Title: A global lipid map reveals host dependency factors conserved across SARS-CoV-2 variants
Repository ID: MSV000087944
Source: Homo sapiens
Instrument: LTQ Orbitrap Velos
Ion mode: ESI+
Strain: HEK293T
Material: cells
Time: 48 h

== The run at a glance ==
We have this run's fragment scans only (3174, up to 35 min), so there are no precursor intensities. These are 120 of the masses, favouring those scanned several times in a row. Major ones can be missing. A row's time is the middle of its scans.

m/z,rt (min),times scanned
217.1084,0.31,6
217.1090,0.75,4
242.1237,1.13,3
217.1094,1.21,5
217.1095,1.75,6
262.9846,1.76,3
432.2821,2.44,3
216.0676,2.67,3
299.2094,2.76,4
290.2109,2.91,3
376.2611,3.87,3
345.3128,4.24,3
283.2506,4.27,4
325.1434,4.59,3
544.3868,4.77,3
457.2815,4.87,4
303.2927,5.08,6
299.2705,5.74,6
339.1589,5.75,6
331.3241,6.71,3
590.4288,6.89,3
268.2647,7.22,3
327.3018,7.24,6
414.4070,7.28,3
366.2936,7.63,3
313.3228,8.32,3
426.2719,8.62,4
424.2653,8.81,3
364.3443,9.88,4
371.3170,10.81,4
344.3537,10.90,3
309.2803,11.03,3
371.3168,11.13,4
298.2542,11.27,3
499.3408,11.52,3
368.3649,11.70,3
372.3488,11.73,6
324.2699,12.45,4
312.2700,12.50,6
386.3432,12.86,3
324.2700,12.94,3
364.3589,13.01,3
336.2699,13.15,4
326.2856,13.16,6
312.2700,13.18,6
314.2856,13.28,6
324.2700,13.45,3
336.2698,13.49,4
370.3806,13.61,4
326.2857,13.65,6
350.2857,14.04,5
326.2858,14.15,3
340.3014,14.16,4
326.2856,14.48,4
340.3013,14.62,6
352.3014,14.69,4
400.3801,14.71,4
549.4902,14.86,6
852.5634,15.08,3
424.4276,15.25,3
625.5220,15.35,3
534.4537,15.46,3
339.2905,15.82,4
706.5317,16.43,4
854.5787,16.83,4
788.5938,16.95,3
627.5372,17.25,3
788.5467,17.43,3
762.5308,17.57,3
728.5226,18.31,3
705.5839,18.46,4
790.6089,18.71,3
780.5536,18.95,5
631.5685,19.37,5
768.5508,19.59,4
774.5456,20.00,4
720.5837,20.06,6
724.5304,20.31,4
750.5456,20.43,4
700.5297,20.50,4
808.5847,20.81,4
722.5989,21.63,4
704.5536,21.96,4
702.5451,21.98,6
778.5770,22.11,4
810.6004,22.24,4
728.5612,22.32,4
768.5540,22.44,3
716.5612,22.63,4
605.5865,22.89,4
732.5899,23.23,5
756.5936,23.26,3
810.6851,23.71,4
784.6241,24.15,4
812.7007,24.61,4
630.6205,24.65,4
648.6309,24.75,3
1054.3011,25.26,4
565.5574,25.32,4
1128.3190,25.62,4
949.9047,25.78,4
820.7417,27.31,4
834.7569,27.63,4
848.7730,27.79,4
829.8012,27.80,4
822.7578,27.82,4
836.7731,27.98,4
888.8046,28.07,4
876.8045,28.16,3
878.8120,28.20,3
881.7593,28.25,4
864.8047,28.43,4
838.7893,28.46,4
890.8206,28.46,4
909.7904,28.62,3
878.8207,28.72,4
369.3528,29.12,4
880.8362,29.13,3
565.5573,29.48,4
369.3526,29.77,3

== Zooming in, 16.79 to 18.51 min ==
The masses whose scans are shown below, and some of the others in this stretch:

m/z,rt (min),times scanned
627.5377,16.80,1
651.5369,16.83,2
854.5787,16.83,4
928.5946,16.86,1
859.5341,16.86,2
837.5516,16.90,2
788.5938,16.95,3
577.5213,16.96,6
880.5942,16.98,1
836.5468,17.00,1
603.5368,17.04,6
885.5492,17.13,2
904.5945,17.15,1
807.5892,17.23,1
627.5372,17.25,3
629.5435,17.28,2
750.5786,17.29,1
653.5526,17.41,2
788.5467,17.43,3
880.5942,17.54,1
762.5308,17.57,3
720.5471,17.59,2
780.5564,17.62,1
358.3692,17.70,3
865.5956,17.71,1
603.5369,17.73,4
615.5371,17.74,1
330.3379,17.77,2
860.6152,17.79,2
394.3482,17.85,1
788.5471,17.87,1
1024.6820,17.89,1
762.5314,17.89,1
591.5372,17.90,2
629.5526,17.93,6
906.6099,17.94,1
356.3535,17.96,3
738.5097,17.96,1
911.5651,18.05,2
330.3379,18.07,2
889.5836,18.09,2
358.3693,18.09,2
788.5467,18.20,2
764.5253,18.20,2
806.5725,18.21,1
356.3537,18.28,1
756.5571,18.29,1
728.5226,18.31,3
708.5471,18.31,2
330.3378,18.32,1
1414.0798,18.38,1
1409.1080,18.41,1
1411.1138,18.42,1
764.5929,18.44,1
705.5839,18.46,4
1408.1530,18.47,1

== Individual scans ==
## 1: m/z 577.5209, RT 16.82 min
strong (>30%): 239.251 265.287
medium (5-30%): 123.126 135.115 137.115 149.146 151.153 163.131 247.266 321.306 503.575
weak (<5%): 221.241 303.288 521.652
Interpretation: Ion formula probably C37H69O4+.

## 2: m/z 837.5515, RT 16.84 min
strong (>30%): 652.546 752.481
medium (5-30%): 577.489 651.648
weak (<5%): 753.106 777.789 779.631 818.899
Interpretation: A weak lead: PS 40:6, C46H78NO10P, [M+H]+. The selected precursor is its M+1 isotope peak.

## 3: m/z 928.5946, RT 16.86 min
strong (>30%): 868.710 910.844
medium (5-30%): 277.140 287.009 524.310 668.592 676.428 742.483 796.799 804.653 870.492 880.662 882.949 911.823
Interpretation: Ion formula probably C49H87NO13P+. This scan alone may not settle the call. Much of the strong signal is not assigned to this ion.

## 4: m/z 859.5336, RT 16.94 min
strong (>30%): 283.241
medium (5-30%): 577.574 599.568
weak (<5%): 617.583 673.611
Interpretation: Ion formula probably C43H81NaO13P+. This scan alone may not settle the call.
Peak assignments:
577.574 C42H73+

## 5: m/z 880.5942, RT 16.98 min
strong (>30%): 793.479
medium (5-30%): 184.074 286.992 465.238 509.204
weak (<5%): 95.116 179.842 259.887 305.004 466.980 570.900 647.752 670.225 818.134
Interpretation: Ion formula probably C45H87NO13P+. This scan alone may not settle the call.

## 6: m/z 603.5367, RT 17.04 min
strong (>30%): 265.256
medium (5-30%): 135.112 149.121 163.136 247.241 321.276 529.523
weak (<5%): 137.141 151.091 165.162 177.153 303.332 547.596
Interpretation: Composition C39H71O4+; not identified further. This scan alone may not settle the call. Much of the strong signal is not assigned to this ion.

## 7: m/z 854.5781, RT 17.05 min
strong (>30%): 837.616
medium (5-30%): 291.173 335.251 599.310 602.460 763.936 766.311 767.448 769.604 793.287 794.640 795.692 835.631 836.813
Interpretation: Ion formula probably C43H85NO13P+. This scan alone may not settle the call. Much of the strong signal is not assigned to this ion.

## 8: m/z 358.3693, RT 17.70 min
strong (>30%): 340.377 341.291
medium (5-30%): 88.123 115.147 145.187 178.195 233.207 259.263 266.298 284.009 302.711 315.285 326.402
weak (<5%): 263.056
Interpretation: Ion formula probably C22H48NO2+. Much of the strong signal is not assigned to this ion.

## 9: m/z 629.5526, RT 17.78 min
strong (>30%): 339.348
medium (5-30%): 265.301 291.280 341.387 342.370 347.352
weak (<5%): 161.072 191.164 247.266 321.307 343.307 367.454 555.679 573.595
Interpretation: Ion formula probably C41H73O4+. This scan alone may not settle the call. Much of the strong signal is not assigned to this ion.

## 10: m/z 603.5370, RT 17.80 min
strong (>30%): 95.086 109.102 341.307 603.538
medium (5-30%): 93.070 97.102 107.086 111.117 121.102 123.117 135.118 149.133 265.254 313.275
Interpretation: Likely formula C39H72O5 ([M+H-H2O]+, ion C39H71O4+). Likely class: Glycerolipids.
Peak assignments:
603.538 C39H71O4+ precursor
341.307 C21H41O3+
313.275 C19H37O3+
265.254 C18H33O+
149.133 C11H17+
135.118 C10H15+
123.117 C9H15+
121.102 C9H13+
111.117 C8H15+
109.102 C8H13+
107.086 C8H11+
97.102 C7H13+
95.086 C7H11+
93.070 C7H9+

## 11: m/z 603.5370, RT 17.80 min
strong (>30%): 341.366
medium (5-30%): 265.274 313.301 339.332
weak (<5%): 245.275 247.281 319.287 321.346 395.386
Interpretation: Ion formula probably C39H71O4+. Much of the strong signal is not assigned to this ion.

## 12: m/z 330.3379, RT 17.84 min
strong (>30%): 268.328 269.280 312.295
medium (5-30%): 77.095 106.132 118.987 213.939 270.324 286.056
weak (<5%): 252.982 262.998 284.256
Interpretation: Ion formula probably C20H44NO2+. Much of the strong signal is not assigned to this ion.

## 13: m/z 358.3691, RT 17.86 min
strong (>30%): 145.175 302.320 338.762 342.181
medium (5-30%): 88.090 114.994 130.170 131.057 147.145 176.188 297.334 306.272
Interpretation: Ion formula probably C22H48NO2+. Much of the strong signal is not assigned to this ion.

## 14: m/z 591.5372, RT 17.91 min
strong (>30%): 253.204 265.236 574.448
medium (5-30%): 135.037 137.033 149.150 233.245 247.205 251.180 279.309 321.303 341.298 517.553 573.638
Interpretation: Ion formula probably C38H71O4+. This scan alone may not settle the call. Much of the strong signal is not assigned to this ion.

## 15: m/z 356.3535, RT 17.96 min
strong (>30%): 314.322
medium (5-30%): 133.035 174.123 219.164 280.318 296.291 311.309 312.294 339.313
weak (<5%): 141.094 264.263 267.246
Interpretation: Composition C22H46NO2+; not identified further. Much of the strong signal is not assigned to this ion.

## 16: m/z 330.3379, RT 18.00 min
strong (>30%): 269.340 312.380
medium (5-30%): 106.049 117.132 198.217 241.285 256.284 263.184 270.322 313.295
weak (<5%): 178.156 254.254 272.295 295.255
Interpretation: Ion formula probably C20H44NO2+. Much of the strong signal is not assigned to this ion.

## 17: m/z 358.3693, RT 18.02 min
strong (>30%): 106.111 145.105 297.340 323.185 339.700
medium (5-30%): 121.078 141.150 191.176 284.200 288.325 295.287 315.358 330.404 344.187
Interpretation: Composition C22H48NO2+; not identified further.

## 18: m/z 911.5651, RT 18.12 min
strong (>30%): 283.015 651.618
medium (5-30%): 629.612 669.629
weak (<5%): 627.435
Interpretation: Ion formula probably C47H85NaO13P+.

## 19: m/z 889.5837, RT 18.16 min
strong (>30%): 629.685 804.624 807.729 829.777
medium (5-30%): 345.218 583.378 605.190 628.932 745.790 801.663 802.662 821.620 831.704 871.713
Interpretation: Ion formula probably C47H86O13P+. This scan alone may not settle the call. Much of the strong signal is not assigned to this ion.

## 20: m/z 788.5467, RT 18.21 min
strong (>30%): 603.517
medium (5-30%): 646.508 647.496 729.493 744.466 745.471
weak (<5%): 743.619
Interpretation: Likely formula C42H78NO10P ([M+H]+, ion C42H79NO10P+). Likely class: Glycerophospholipids. This scan alone may not settle the call.
Peak assignments:
646.508 C39H68NO6+

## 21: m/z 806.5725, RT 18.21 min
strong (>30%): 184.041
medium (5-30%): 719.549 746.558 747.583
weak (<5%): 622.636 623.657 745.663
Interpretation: Ion formula probably C46H81NO8P+. This scan alone may not settle the call. Much of the strong signal is not assigned to this ion.

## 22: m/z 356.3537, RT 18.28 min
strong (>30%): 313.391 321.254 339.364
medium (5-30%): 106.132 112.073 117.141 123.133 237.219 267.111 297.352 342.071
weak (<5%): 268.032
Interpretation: Composition C22H46NO2+; not identified further. Much of the strong signal is not assigned to this ion.

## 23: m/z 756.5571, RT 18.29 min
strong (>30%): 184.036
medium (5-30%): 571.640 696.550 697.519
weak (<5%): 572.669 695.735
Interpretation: Ion formula probably C42H79NO8P+. This scan alone may not settle the call.

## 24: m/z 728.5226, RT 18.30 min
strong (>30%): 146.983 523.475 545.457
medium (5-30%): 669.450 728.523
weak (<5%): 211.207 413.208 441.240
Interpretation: Likely formula C38H76NO8P ([M+Na]+, ion C38H76NNaO8P+). Likely class: Glycerophospholipids.
Peak assignments:
728.523 C38H76NNaO8P+ precursor
669.450 C35H67NaO8P+ loss of C3H9N
523.475 C33H63O4+
146.983 C2H5NaO4P+

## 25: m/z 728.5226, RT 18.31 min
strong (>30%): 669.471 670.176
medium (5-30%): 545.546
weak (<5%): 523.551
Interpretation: A weak lead: PC 30:0, C38H76NO8P, [M+Na]+.

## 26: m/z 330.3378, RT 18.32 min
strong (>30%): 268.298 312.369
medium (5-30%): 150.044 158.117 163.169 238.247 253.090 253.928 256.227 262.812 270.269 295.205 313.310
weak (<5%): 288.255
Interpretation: Composition C20H44NO2+; not identified further. Much of the strong signal is not assigned to this ion.

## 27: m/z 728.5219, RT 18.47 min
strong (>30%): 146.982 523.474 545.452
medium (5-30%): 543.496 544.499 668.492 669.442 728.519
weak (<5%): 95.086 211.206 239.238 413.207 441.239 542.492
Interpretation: Likely formula C38H76NO8P ([M+Na]+, ion C38H76NNaO8P+). Likely class: Glycerophospholipids.
Peak assignments:
728.519 C38H76NNaO8P+ precursor
523.474 C33H63O4+
146.982 C2H5NaO4P+

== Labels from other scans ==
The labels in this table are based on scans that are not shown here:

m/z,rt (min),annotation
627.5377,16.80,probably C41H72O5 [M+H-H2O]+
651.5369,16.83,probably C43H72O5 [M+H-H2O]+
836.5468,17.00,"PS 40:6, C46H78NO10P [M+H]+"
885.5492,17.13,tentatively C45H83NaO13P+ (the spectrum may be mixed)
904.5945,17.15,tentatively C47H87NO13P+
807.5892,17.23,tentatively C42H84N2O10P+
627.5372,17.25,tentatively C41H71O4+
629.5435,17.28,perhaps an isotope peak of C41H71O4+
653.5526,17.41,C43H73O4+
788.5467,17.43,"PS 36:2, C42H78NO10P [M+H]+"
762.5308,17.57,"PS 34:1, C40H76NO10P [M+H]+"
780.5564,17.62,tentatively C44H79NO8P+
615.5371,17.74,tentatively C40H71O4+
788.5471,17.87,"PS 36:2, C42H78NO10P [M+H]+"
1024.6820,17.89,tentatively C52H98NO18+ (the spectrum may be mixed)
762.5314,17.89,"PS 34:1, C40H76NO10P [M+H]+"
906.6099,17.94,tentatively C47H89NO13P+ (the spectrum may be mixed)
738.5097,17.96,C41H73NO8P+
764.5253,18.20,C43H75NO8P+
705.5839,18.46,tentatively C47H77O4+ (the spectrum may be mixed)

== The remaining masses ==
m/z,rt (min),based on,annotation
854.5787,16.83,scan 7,tentatively C43H85NO13P+ (the spectrum may be mixed)
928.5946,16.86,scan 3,tentatively C49H87NO13P+ (the spectrum may be mixed)
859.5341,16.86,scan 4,tentatively C43H81NaO13P+
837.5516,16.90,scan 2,perhaps an isotope peak of C46H79NO10P+
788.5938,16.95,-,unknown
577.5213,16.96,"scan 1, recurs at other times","tentatively C37H69O4+ (perhaps background, or a peak's tail)"
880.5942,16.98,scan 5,tentatively C45H87NO13P+
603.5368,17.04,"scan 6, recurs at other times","probably C39H71O4+ (the spectrum may be mixed) (perhaps background, or a peak's tail)"
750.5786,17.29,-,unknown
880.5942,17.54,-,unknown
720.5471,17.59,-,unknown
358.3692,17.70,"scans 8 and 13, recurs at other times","tentatively C22H48NO2+ (the spectrum may be mixed) (perhaps background, or a peak's tail)"
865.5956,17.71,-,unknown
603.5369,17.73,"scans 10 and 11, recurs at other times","probably C39H72O5 [M+H-H2O]+ (perhaps background, or a peak's tail)"
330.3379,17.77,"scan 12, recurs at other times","tentatively C20H44NO2+ (the spectrum may be mixed) (perhaps background, or a peak's tail)"
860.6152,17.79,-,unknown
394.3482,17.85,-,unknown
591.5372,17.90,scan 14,tentatively C38H71O4+ (the spectrum may be mixed)
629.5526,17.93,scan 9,tentatively C41H73O4+ (the spectrum may be mixed)
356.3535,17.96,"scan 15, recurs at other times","probably C22H46NO2+ (the spectrum may be mixed) (perhaps background, or a peak's tail)"
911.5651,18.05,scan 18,tentatively C47H85NaO13P+
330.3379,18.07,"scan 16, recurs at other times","tentatively C20H44NO2+ (the spectrum may be mixed) (perhaps background, or a peak's tail)"
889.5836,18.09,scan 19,tentatively C47H86O13P+ (the spectrum may be mixed)
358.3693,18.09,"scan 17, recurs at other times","probably C22H48NO2+ (perhaps background, or a peak's tail)"
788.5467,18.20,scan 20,probably C42H78NO10P [M+H]+
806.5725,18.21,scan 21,tentatively C46H81NO8P+ (the spectrum may be mixed)
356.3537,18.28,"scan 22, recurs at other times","probably C22H46NO2+ (the spectrum may be mixed) (perhaps background, or a peak's tail)"
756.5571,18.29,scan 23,tentatively C42H79NO8P+
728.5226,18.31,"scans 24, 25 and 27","tentatively PC 30:0, C38H76NO8P [M+Na]+"
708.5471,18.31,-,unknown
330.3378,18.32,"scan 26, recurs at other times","probably C20H44NO2+ (the spectrum may be mixed) (perhaps background, or a peak's tail)"
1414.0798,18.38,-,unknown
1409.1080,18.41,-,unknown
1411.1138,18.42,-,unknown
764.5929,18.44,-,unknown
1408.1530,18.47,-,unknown